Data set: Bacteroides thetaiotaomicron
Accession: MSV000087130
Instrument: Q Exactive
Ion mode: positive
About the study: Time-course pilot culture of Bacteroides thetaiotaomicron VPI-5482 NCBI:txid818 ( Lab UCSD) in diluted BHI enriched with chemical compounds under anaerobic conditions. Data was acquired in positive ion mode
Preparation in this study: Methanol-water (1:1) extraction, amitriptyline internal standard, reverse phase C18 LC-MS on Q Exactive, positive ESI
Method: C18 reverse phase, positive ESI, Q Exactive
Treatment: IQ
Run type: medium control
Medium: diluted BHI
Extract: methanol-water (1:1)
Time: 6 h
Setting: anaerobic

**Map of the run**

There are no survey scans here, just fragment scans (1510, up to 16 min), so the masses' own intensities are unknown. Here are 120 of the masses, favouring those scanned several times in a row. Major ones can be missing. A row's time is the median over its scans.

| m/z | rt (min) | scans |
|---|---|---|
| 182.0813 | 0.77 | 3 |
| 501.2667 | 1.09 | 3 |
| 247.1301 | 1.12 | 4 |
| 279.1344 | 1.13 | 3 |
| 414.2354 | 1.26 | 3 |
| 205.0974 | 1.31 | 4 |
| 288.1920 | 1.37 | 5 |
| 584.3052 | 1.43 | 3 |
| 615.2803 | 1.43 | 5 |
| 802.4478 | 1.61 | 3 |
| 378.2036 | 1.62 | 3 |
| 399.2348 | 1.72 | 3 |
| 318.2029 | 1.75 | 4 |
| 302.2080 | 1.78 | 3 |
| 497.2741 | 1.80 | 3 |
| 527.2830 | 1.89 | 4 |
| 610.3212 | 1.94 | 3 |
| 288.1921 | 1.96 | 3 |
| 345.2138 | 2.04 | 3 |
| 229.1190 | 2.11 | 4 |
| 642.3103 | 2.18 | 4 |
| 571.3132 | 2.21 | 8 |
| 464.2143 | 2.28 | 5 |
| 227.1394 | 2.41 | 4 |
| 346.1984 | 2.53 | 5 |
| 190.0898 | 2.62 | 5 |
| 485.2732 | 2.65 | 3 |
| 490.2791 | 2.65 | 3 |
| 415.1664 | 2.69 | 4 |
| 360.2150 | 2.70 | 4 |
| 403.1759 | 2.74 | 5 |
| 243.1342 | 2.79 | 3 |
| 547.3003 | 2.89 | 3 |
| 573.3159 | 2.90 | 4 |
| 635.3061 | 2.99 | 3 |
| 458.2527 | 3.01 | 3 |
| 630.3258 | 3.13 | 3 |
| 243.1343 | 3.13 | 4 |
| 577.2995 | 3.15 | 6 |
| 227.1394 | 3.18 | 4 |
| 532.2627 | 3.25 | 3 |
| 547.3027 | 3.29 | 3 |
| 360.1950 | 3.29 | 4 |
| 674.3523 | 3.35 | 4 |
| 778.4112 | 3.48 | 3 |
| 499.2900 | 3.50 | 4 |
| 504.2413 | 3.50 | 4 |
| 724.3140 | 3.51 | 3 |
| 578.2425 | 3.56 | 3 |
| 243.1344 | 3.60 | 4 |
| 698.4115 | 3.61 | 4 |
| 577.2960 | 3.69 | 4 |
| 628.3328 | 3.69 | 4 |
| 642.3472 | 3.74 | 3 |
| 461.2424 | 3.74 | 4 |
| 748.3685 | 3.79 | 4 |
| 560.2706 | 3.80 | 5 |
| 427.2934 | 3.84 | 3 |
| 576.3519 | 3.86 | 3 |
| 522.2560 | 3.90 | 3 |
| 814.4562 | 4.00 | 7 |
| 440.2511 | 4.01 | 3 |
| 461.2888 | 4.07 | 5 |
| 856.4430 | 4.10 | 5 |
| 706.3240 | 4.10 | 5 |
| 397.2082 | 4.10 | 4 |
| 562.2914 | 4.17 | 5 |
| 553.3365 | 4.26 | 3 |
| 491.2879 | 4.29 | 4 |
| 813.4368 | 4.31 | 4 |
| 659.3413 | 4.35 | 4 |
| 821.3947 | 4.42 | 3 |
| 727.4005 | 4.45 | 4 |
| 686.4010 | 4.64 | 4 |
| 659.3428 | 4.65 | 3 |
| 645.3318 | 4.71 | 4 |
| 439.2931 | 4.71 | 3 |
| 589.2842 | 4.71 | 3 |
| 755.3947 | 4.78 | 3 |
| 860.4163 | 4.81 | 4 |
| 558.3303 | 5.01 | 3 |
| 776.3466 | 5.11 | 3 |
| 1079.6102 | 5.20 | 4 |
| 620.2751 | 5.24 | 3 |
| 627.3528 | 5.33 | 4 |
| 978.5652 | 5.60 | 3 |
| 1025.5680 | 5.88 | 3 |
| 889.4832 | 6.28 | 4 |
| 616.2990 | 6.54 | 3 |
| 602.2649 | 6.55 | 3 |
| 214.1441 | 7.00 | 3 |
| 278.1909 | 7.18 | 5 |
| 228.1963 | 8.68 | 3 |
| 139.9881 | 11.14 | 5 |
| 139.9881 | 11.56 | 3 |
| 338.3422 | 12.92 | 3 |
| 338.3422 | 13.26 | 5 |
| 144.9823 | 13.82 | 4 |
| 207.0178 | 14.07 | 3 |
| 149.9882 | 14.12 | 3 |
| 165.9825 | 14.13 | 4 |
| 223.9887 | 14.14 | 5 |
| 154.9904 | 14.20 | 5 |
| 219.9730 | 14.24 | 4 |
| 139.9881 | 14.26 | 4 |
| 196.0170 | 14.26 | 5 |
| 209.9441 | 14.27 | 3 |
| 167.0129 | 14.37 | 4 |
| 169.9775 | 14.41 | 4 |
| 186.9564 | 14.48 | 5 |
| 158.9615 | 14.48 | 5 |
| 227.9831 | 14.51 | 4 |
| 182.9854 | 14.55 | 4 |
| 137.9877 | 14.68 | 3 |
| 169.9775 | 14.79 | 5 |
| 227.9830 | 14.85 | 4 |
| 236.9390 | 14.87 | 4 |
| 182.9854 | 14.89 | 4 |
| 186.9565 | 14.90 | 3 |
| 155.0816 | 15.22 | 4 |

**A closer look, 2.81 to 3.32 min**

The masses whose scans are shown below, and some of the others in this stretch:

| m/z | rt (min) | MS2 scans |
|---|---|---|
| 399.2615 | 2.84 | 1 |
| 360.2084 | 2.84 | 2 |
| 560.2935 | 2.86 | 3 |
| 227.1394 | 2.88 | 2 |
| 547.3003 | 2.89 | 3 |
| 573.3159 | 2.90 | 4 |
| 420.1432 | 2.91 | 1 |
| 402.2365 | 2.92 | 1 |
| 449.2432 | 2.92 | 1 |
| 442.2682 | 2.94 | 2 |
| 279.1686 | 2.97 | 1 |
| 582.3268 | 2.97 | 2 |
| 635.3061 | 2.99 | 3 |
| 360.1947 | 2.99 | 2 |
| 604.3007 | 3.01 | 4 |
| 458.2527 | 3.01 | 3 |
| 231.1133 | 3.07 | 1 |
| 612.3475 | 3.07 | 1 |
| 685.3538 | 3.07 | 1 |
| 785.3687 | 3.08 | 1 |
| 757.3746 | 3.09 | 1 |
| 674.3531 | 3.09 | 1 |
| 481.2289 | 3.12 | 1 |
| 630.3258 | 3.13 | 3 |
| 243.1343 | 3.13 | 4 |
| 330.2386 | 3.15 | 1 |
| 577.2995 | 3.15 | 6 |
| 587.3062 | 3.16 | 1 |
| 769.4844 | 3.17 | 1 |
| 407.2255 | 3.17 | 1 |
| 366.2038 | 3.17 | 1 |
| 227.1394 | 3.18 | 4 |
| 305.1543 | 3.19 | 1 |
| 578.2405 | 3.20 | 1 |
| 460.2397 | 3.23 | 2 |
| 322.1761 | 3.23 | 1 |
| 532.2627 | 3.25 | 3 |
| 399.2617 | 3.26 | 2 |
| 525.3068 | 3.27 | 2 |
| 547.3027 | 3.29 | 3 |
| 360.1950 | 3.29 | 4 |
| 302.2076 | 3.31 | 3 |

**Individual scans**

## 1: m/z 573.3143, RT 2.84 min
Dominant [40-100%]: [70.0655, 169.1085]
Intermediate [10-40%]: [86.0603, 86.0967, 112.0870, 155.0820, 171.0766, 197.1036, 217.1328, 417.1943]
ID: Tentatively NC(N)=NCCCC(N)C(=O)NCC(=O)N1CCCC1C(=O)NC(Cc1ccccc1)C(=O)N1CCCC1C(=O)O or a related isomer (C27H40N8O6, [M+H]+). Estimated probability 0.52.
Assigned peaks:
m/z 70.0655 C4H8N+
m/z 86.0603 C4H8NO+
m/z 86.0967 C5H12N+
m/z 112.0870 C5H10N3+
m/z 155.0820 C7H11N2O2+
m/z 169.1085 C7H13N4O+
m/z 171.0766 C7H11N2O3+
m/z 197.1036 C8H13N4O2+
m/z 217.1328 C11H15N5+•
Candidates for C27H40N8O6 [M+H]+, with the chance of each:
NC(N)=NCCCC(N)C(=O)NCC(=O)N1CCCC1C(=O)NC(Cc1ccccc1)C(=O)N1CCCC1C(=O)O: 42%
none of these: 58%

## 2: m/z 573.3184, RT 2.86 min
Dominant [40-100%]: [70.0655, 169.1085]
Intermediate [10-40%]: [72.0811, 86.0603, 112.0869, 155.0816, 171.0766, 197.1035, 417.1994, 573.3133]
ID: Tentatively NC(N)=NCCCC(N)C(=O)NCC(=O)N1CCCC1C(=O)NC(Cc1ccccc1)C(=O)N1CCCC1C(=O)O or a related isomer (C27H40N8O6, [M+H]+). Estimated probability 0.52.
Assigned peaks:
m/z 70.0655 C4H8N+
m/z 72.0811 C4H10N+
m/z 86.0603 C4H8NO+
m/z 112.0869 C5H10N3+
m/z 155.0816 C7H11N2O2+
m/z 169.1085 C7H13N4O+
m/z 171.0766 C7H11N2O3+
m/z 197.1035 C8H13N4O2+
m/z 417.1994 C18H25N8O4+
m/z 573.3133 C27H41N8O6+ (precursor)
Candidates for C27H40N8O6 [M+H]+, with the chance of each:
NC(N)=NCCCC(N)C(=O)NCC(=O)N1CCCC1C(=O)NC(Cc1ccccc1)C(=O)N1CCCC1C(=O)O: 42%
none of these: 58%

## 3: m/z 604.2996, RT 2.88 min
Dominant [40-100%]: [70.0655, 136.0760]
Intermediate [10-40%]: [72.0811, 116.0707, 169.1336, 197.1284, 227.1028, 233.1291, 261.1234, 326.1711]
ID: Likely beta-casochemotide-1, CC(C)C(NC(=O)C1CCCN1C(=O)C(N)Cc1ccc(O)cc1)C(=O)NC(CCC(=O)O)C(=O)N1CCCC1C(=O)O or a close isomer (C29H41N5O9, [M+H]+). Estimated probability 0.76. Likely class: Polypeptides.
Assigned peaks:
m/z 70.0655 C4H8N+
m/z 72.0811 C4H10N+
m/z 116.0707 C5H10NO2+
m/z 136.0760 C8H10NO+
m/z 169.1336 C9H17N2O+
m/z 197.1284 C10H17N2O2+
m/z 227.1028 C10H15N2O4+
m/z 233.1291 C13H17N2O2+
m/z 261.1234 C14H17N2O3+
m/z 326.1711 C15H24N3O5+

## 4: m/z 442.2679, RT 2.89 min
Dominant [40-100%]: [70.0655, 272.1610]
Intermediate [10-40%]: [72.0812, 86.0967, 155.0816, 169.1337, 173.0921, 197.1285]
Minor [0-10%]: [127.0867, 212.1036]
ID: Tentatively CCC(C)C(N)C(=O)N1CCCC1C(=O)NCC(=O)NC(C(=O)NCC(=O)O)C(C)C or a related isomer (C20H35N5O6, [M+H]+). Estimated probability 0.51.
Assigned peaks:
m/z 70.0655 C4H8N+
m/z 72.0812 C4H10N+
m/z 86.0967 C5H12N+
m/z 127.0867 C6H11N2O+
m/z 155.0816 C7H11N2O2+
m/z 169.1337 C9H17N2O+
m/z 173.0921 C7H13N2O3+
m/z 197.1285 C10H17N2O2+
m/z 212.1036 C9H14N3O3+
m/z 272.1610 C12H22N3O4+

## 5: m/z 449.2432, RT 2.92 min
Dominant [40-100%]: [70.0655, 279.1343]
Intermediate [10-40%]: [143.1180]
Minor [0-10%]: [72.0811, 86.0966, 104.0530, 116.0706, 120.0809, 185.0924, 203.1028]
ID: By mass alone: 143.1180 C7H15N2O+, 116.0706 C5H10NO2+, 86.0966 C5H12N+, 72.0811 C4H10N+, 70.0655 C4H8N+.

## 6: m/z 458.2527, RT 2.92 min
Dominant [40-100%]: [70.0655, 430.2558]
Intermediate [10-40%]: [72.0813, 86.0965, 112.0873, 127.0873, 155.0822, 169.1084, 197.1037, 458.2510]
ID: Ion formula probably C22H32N7O4+. Estimated probability 0.80.
Assigned peaks:
m/z 70.0655 C4H8N+
m/z 72.0813 C4H10N+
m/z 86.0965 C5H12N+
m/z 112.0873 C5H10N3+
m/z 127.0873 C6H11N2O+
m/z 155.0822 C7H11N2O2+
m/z 169.1084 C7H13N4O+
m/z 197.1037 C8H13N4O2+
m/z 430.2558 C21H32N7O3+
m/z 458.2510 C22H32N7O4+ (precursor)
Candidates for C22H31N7O4 [M+H]+, with the chance of each:
N=C(N)NCCCC1NC(=O)CNC(=O)C2CCCN2C(=O)C(Cc2ccccc2)NC1=O (in silico): 8%
N=C(N)NCCCC1NC(=O)C(Cc2ccccc2)NC(=O)C2CCCN2C(=O)CNC1=O (in silico): 4%
none of these: 88%

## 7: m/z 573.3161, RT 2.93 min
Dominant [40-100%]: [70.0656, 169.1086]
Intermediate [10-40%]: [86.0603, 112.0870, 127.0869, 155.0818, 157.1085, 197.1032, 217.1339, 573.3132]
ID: Tentatively NC(N)=NCCCC(N)C(=O)NCC(=O)N1CCCC1C(=O)NC(Cc1ccccc1)C(=O)N1CCCC1C(=O)O or a related isomer (C27H40N8O6, [M+H]+). Estimated probability 0.52.
Assigned peaks:
m/z 70.0656 C4H8N+
m/z 86.0603 C4H8NO+
m/z 112.0870 C5H10N3+
m/z 127.0869 C6H11N2O+
m/z 155.0818 C7H11N2O2+
m/z 157.1085 C6H13N4O+
m/z 169.1086 C7H13N4O+
m/z 197.1032 C8H13N4O2+
m/z 217.1339 C13H17N2O+
m/z 573.3132 C27H41N8O6+ (precursor)
Candidates for C27H40N8O6 [M+H]+, with the chance of each:
NC(N)=NCCCC(N)C(=O)NCC(=O)N1CCCC1C(=O)NC(Cc1ccccc1)C(=O)N1CCCC1C(=O)O: 42%
none of these: 58%

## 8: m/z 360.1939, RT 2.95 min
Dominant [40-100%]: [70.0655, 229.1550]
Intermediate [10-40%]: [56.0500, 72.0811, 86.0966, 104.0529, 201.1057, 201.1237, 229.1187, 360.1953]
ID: Likely formula C16H29N3O4S ([M+H]+, ion C16H30N3O4S+). Estimated probability 0.88.
Assigned peaks:
m/z 56.0500 C3H6N+
m/z 70.0655 C4H8N+
m/z 72.0811 C4H10N+
m/z 86.0966 C5H12N+
m/z 104.0529 C4H10NS+
m/z 201.1057 C9H17N2OS+
m/z 201.1237 C9H17N2O3+
m/z 229.1187 C10H17N2O4+
m/z 229.1550 C11H21N2O3+
m/z 360.1953 C16H30N3O4S+ (precursor)
Candidates for C16H29N3O4S [M+H]+, with the chance of each:
Met-Pro-Leu, CSCCC(N)C(=O)N1CCCC1C(=O)NC(CC(C)C)C(=O)O: 20%
Met-Pro-Ile, CCC(C)C(NC(=O)C1CCCN1C(=O)C(N)CCSC)C(=O)O: 17%
none of these: 63%

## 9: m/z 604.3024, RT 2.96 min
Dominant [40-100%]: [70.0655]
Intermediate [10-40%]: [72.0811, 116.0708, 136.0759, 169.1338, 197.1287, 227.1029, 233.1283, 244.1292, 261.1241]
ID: By mass alone: 169.1338 C9H17N2O+, 136.0759 C8H10NO+, 116.0708 C5H10NO2+, 72.0811 C4H10N+, 70.0655 C4H8N+. Formula candidates: C34H42N3O7+, score 0.24.

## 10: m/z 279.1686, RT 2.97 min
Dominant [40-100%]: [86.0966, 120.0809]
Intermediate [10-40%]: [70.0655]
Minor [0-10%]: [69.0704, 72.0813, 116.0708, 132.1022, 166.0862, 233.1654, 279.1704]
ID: By mass alone: 120.0809 C8H10N+, 116.0708 C5H10NO2+, 86.0966 C5H12N+, 70.0655 C4H8N+.

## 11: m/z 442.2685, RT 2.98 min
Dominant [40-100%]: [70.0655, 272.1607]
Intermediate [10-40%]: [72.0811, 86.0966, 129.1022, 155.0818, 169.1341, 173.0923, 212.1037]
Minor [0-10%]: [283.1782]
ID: Tentatively CCC(C)C(N)C(=O)N1CCCC1C(=O)NCC(=O)NC(C(=O)NCC(=O)O)C(C)C or a related isomer (C20H35N5O6, [M+H]+). Estimated probability 0.51. Likely class: Polypeptides.
Assigned peaks:
m/z 70.0655 C4H8N+
m/z 72.0811 C4H10N+
m/z 86.0966 C5H12N+
m/z 129.1022 C6H13N2O+
m/z 155.0818 C7H11N2O2+
m/z 169.1341 C9H17N2O+
m/z 173.0923 C7H13N2O3+
m/z 212.1037 C9H14N3O3+
m/z 272.1607 C12H22N3O4+

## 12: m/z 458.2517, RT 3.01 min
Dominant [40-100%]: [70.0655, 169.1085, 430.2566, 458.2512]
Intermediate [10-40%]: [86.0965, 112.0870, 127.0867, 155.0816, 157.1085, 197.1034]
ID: Ion formula probably C22H32N7O4+. Estimated probability 0.80.
Assigned peaks:
m/z 70.0655 C4H8N+
m/z 86.0965 C5H12N+
m/z 112.0870 C5H10N3+
m/z 127.0867 C6H11N2O+
m/z 155.0816 C7H11N2O2+
m/z 157.1085 C6H13N4O+
m/z 169.1085 C7H13N4O+
m/z 197.1034 C8H13N4O2+
m/z 430.2566 C21H32N7O3+
m/z 458.2512 C22H32N7O4+ (precursor)
Candidates for C22H31N7O4 [M+H]+, with the chance of each:
N=C(N)NCCCC1NC(=O)CNC(=O)C2CCCN2C(=O)C(Cc2ccccc2)NC1=O (in silico): 8%
N=C(N)NCCCC1NC(=O)C(Cc2ccccc2)NC(=O)C2CCCN2C(=O)CNC1=O (in silico): 4%
none of these: 88%

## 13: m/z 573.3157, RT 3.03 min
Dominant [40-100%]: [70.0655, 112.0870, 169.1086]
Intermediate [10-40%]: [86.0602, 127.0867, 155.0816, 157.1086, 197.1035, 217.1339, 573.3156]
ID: Tentatively NC(N)=NCCCC(N)C(=O)NCC(=O)N1CCCC1C(=O)NC(Cc1ccccc1)C(=O)N1CCCC1C(=O)O or a related isomer (C27H40N8O6, [M+H]+). Estimated probability 0.52.
Assigned peaks:
m/z 70.0655 C4H8N+
m/z 86.0602 C4H8NO+
m/z 112.0870 C5H10N3+
m/z 127.0867 C6H11N2O+
m/z 155.0816 C7H11N2O2+
m/z 157.1086 C6H13N4O+
m/z 169.1086 C7H13N4O+
m/z 197.1035 C8H13N4O2+
m/z 217.1339 C13H17N2O+
m/z 573.3156 C27H41N8O6+ (precursor)
Candidates for C27H40N8O6 [M+H]+, with the chance of each:
NC(N)=NCCCC(N)C(=O)NCC(=O)N1CCCC1C(=O)NC(Cc1ccccc1)C(=O)N1CCCC1C(=O)O: 42%
none of these: 58%

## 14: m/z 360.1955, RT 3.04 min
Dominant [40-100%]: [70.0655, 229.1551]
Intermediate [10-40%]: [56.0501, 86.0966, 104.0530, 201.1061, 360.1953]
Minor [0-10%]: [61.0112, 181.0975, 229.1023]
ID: Likely formula C16H29N3O4S ([M+H]+, ion C16H30N3O4S+). Estimated probability 0.90. Likely class: Carboxylic acids and derivatives.
Assigned peaks:
m/z 56.0501 C3H6N+
m/z 61.0112 C2H5S+
m/z 70.0655 C4H8N+
m/z 86.0966 C5H12N+
m/z 104.0530 C4H10NS+
m/z 181.0975 C9H13N2O2+
m/z 201.1061 C9H17N2OS+
m/z 229.1551 C11H21N2O3+
m/z 360.1953 C16H30N3O4S+ (precursor)
Candidates for C16H29N3O4S [M+H]+, with the chance of each:
Met-Pro-Leu, CSCCC(N)C(=O)N1CCCC1C(=O)NC(CC(C)C)C(=O)O: 20%
Met-Pro-Ile, CCC(C)C(NC(=O)C1CCCN1C(=O)C(N)CCSC)C(=O)O: 17%
none of these: 63%

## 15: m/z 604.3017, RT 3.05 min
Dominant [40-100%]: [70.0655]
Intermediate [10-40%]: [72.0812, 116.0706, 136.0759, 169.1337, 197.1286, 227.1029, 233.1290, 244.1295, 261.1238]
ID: By mass alone: 169.1337 C9H17N2O+, 136.0759 C8H10NO+, 116.0706 C5H10NO2+, 72.0812 C4H10N+, 70.0655 C4H8N+.

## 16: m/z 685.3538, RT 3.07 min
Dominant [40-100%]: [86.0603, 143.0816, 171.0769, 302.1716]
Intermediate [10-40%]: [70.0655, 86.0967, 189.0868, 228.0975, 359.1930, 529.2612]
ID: By mass alone: 171.0769 C7H11N2O3+, 143.0816 C6H11N2O2+, 86.0967 C5H12N+, 86.0603 C4H8NO+, 70.0655 C4H8N+.

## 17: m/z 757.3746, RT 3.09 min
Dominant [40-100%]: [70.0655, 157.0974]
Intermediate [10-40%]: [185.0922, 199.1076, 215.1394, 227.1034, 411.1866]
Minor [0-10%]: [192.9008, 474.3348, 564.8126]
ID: Likely formula C32H52N8O13 ([M+H]+, ion C32H53N8O13+). Estimated probability 0.73.
Assigned peaks:
m/z 70.0655 C4H8N+
m/z 157.0974 C7H13N2O2+
m/z 185.0922 C8H13N2O3+
m/z 199.1076 C9H15N2O3+
m/z 215.1394 C10H19N2O3+

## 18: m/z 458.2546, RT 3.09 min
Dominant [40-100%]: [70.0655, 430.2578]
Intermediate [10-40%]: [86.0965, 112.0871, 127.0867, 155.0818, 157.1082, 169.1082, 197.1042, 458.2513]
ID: By mass alone: 169.1082 C7H13N4O+, 157.1082 C6H13N4O+, 155.0818 C7H11N2O2+, 127.0867 C6H11N2O+, 112.0871 C5H10N3+, 86.0965 C5H12N+, 70.0655 C4H8N+.

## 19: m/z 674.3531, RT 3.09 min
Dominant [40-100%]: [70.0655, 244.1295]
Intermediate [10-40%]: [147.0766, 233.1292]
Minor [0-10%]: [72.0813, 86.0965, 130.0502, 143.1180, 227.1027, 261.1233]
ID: Tentatively CC(N)C(=O)NC(C(=O)N1CCCC1C(=O)NC(Cc1ccc(O)cc1)C(=O)N1CCCC1C(=O)NC(CCC(N)=O)C(=O)O)C(C)C or a related isomer (C32H47N7O9, [M+H]+). Estimated probability 0.56. Likely class: Carboxylic acids and derivatives.
Assigned peaks:
m/z 70.0655 C4H8N+
m/z 72.0813 C4H10N+
m/z 86.0965 C5H12N+
m/z 130.0502 C5H8NO3+
m/z 143.1180 C7H15N2O+
m/z 147.0766 C5H11N2O3+
m/z 227.1027 C10H15N2O4+
m/z 233.1292 C13H17N2O2+
m/z 244.1295 C10H18N3O4+
m/z 261.1233 C14H17N2O3+

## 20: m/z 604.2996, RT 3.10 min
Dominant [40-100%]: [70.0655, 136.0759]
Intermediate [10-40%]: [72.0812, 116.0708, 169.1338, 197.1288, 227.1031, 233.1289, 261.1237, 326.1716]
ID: Likely beta-casochemotide-1, CC(C)C(NC(=O)C1CCCN1C(=O)C(N)Cc1ccc(O)cc1)C(=O)NC(CCC(=O)O)C(=O)N1CCCC1C(=O)O or a close isomer (C29H41N5O9, [M+H]+). Estimated probability 0.77. Likely class: Polypeptides.
Assigned peaks:
m/z 70.0655 C4H8N+
m/z 72.0812 C4H10N+
m/z 116.0708 C5H10NO2+
m/z 136.0759 C8H10NO+
m/z 169.1338 C9H17N2O+
m/z 197.1288 C10H17N2O2+
m/z 227.1031 C10H15N2O4+
m/z 233.1289 C13H17N2O2+
m/z 261.1237 C14H17N2O3+
m/z 326.1716 C15H24N3O5+

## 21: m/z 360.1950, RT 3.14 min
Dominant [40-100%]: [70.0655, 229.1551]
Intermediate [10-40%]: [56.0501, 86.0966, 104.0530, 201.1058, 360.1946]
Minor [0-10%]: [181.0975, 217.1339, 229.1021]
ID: Likely formula C16H29N3O4S ([M+H]+, ion C16H30N3O4S+). Estimated probability 0.89. Likely class: Carboxylic acids and derivatives.
Assigned peaks:
m/z 56.0501 C3H6N+
m/z 70.0655 C4H8N+
m/z 86.0966 C5H12N+
m/z 104.0530 C4H10NS+
m/z 181.0975 C9H13N2O2+
m/z 201.1058 C9H17N2OS+
m/z 217.1339 C13H17N2O+
m/z 229.1551 C11H21N2O3+
m/z 360.1946 C16H30N3O4S+ (precursor)
Candidates for C16H29N3O4S [M+H]+, with the chance of each:
Met-Pro-Leu, CSCCC(N)C(=O)N1CCCC1C(=O)NC(CC(C)C)C(=O)O: 20%
Met-Pro-Ile, CCC(C)C(NC(=O)C1CCCN1C(=O)C(N)CCSC)C(=O)O: 17%
none of these: 63%

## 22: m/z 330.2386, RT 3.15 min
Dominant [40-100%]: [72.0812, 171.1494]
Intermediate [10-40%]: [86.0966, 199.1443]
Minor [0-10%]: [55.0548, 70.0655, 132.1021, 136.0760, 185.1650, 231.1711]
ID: Likely formula C16H31N3O4 ([M+H]+, ion C16H32N3O4+). Estimated probability 0.99.
Assigned peaks:
m/z 70.0655 C4H8N+
m/z 72.0812 C4H10N+
m/z 86.0966 C5H12N+
m/z 132.1021 C6H14NO2+
m/z 171.1494 C9H19N2O+
m/z 185.1650 C10H21N2O+
m/z 199.1443 C10H19N2O2+
m/z 231.1711 C11H23N2O3+
Candidates for C16H31N3O4 [M+H]+, with the chance of each:
Val-Val-Leu, CC(C)CC(NC(=O)C(NC(=O)C(N)C(C)C)C(C)C)C(=O)O: 29%
Val-Val-Ile, CCC(C)C(NC(=O)C(NC(=O)C(N)C(C)C)C(C)C)C(=O)O: 18%
none of these: 53%

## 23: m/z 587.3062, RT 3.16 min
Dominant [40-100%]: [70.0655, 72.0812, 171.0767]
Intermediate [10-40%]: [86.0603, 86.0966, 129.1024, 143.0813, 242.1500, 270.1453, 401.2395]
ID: Ion formula probably C25H43N6O10+. Estimated probability 0.53.
Assigned peaks:
m/z 70.0655 C4H8N+
m/z 72.0812 C4H10N+
m/z 86.0603 C4H8NO+
m/z 86.0966 C5H12N+
m/z 129.1024 C6H13N2O+
m/z 143.0813 C6H11N2O2+
m/z 171.0767 C7H11N2O3+
m/z 242.1500 C11H20N3O3+
m/z 270.1453 C12H20N3O4+

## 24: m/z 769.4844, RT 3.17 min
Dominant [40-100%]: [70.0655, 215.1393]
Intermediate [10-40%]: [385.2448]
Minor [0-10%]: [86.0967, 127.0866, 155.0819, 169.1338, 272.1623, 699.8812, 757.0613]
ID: Ion formula probably C36H65N8O10+. Estimated probability 0.77.
Assigned peaks:
m/z 70.0655 C4H8N+
m/z 86.0967 C5H12N+
m/z 127.0866 C6H11N2O+
m/z 155.0819 C7H11N2O2+
m/z 169.1338 C9H17N2O+
m/z 215.1393 C10H19N2O3+
m/z 272.1623 C13H18N7+
Candidates for C18H32N4O5 [2M+H]+, with the chance of each:
CC(C)CC(N)C(=O)NCC(=O)N1CCCC1C(=O)NC(C(=O)O)C(C)C (in silico): 15%
none of these: 85%

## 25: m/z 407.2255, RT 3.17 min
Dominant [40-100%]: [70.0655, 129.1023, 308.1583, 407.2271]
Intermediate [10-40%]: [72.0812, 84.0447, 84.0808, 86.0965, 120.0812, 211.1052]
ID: Likely formula C18H32N4O5 ([M+Na]+, ion C18H32N4NaO5+). Estimated probability 0.82. Likely class: Polypeptides.
Assigned peaks:
m/z 70.0655 C4H8N+
m/z 72.0812 C4H10N+
m/z 84.0447 C4H6NO+
m/z 84.0808 C5H10N+
m/z 86.0965 C5H12N+
m/z 120.0812 C8H10N+
m/z 129.1023 C6H13N2O+
m/z 211.1052 C8H16N2NaO3+
m/z 308.1583 C13H23N3NaO4+
m/z 407.2271 C18H32N4NaO5+ (precursor)

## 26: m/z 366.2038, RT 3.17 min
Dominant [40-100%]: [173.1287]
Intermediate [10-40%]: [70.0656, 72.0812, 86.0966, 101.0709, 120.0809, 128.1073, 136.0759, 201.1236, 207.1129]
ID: Tentatively Thr-Val-Phe, CC(C)C(NC(=O)C(N)C(C)O)C(=O)NC(Cc1ccccc1)C(=O)O or a related isomer (C18H27N3O5, [M+H]+). Estimated probability 0.60. Likely class: Polypeptides.
Assigned peaks:
m/z 70.0656 C4H8N+
m/z 72.0812 C4H10N+
m/z 86.0966 C5H12N+
m/z 101.0709 C4H9N2O+
m/z 120.0809 C8H10N+
m/z 128.1073 C7H14NO+
m/z 136.0759 C8H10NO+
m/z 173.1287 C8H17N2O2+
m/z 201.1236 C9H17N2O3+
m/z 207.1129 C11H15N2O2+

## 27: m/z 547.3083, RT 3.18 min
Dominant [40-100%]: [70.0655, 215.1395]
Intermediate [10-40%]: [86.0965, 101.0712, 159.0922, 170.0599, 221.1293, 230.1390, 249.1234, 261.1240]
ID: Ion formula probably C23H43N6O9+. Another ion of the same compound would help confirm this. Estimated probability 0.62.
Assigned peaks:
m/z 70.0655 C4H8N+
m/z 86.0965 C5H12N+
m/z 101.0712 C4H9N2O+
m/z 159.0922 C10H11N2+
m/z 170.0599 C11H8NO+
m/z 215.1395 C10H19N2O3+
m/z 221.1293 C12H17N2O2+
m/z 230.1390 C11H20NO4+
m/z 249.1234 C13H17N2O3+
m/z 261.1240 C14H17N2O3+

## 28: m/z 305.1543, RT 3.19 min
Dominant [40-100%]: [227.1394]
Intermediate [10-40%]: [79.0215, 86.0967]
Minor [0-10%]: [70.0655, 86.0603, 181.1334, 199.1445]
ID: By mass alone: 86.0967 C5H12N+, 86.0603 C4H8NO+, 70.0655 C4H8N+. Formula candidates: C13H25N2O4S+, score 0.13.

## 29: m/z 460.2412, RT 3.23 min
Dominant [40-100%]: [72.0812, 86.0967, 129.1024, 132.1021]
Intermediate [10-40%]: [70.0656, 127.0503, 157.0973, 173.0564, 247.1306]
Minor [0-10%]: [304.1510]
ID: Likely formula C19H33N5O8 ([M+H]+, ion C19H34N5O8+). Estimated probability 0.88.
Assigned peaks:
m/z 70.0656 C4H8N+
m/z 72.0812 C4H10N+
m/z 86.0967 C5H12N+
m/z 127.0503 C5H7N2O2+
m/z 129.1024 C6H13N2O+
m/z 132.1021 C6H14NO2+
m/z 157.0973 C7H13N2O2+
m/z 173.0564 C6H9N2O4+
m/z 304.1510 C12H22N3O6+
Candidates for C19H33N5O8 [M+H]+, with the chance of each:
CC(C)CC(NC(=O)C(CC(=O)O)NC(=O)CNC(=O)C(NC(=O)CN)C(C)C)C(=O)O (in silico): 12%
none of these: 88%

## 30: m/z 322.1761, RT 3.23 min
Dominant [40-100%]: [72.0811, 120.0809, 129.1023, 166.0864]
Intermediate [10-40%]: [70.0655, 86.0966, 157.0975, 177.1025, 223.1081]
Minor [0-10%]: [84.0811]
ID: Tentatively Val-Gly-Phe, CC(C)C(N)C(=O)NCC(=O)NC(Cc1ccccc1)C(=O)O or a related isomer (C16H23N3O4, [M+H]+). Estimated probability 0.68. Likely class: Polypeptides.
Assigned peaks:
m/z 70.0655 C4H8N+
m/z 72.0811 C4H10N+
m/z 84.0811 C5H10N+
m/z 86.0966 C5H12N+
m/z 120.0809 C8H10N+
m/z 129.1023 C6H13N2O+
m/z 157.0975 C7H13N2O2+
m/z 166.0864 C9H12NO2+
m/z 177.1025 C10H13N2O+
m/z 223.1081 C11H15N2O3+

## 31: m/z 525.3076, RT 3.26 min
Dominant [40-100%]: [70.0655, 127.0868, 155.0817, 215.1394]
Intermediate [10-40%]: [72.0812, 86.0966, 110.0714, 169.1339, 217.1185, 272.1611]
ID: By mass alone: 169.1339 C9H17N2O+, 155.0817 C7H11N2O2+, 127.0868 C6H11N2O+, 110.0714 C5H8N3+, 86.0966 C5H12N+, 72.0812 C4H10N+, 70.0655 C4H8N+. Formula candidates: C29H41N4O5+, score 0.15.

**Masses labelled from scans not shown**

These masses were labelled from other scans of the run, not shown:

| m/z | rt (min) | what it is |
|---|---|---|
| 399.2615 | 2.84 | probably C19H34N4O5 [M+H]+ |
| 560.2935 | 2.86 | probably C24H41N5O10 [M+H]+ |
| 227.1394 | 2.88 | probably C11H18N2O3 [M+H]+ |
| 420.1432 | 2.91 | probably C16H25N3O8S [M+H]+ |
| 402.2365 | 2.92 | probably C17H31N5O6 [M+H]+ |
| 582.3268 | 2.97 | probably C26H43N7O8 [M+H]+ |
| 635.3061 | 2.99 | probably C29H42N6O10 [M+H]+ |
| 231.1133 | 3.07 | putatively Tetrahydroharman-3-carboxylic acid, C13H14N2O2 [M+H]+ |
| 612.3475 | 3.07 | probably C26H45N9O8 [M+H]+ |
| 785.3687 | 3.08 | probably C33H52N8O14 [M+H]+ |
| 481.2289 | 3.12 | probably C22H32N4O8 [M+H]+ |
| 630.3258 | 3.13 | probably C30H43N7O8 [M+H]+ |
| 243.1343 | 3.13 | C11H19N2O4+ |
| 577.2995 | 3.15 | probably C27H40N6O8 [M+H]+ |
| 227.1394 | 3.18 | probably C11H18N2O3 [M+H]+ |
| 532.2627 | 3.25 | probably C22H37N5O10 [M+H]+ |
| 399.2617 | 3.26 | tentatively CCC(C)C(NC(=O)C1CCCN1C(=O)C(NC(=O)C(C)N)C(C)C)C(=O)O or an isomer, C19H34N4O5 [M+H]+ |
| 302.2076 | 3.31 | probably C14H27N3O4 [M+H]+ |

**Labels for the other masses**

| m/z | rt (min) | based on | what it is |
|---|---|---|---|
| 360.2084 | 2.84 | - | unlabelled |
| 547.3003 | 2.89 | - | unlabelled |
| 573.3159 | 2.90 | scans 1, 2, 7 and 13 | tentatively NC(N)=NCCCC(N)C(=O)NCC(=O)N1CCCC1C(=O)NC(Cc1ccccc1)C(=O)N1CCCC1C(=O)O or an isomer, C27H40N8O6 [M+H]+ |
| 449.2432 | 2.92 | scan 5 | unlabelled |
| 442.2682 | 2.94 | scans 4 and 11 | tentatively CCC(C)C(N)C(=O)N1CCCC1C(=O)NCC(=O)NC(C(=O)NCC(=O)O)C(C)C or an isomer, C20H35N5O6 [M+H]+ |
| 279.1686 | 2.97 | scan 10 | unlabelled |
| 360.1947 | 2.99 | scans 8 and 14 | probably C16H29N3O4S [M+H]+ |
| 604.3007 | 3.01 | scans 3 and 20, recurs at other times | likely beta-casochemotide-1 or an isomer, C29H41N5O9 [M+H]+ (perhaps background, or a peak's tail) |
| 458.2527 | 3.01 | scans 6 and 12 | tentatively C22H32N7O4+ |
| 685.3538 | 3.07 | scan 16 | unlabelled |
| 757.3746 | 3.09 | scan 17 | probably C32H52N8O13 [M+H]+ |
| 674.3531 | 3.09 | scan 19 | tentatively CC(N)C(=O)NC(C(=O)N1CCCC1C(=O)NC(Cc1ccc(O)cc1)C(=O)N1CCCC1C(=O)NC(CCC(N)=O)C(=O)O)C(C)C or an isomer, C32H47N7O9 [M+H]+ |
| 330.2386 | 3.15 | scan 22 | probably C16H31N3O4 [M+H]+ |
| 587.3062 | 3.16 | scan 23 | tentatively C25H43N6O10+ |
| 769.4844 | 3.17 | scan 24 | tentatively C36H65N8O10+ |
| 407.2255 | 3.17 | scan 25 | probably C18H32N4O5 [M+Na]+ |
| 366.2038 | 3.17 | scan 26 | tentatively Thr-Val-Phe or an isomer, C18H27N3O5 [M+H]+ |
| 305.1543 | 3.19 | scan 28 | unlabelled |
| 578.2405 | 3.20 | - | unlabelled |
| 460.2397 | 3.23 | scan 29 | probably C19H33N5O8 [M+H]+ |
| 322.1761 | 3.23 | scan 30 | tentatively Val-Gly-Phe or an isomer, C16H23N3O4 [M+H]+ |
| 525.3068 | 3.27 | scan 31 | unlabelled |
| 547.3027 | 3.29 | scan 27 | tentatively C23H43N6O9+ |
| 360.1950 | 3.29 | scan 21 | probably C16H29N3O4S [M+H]+ |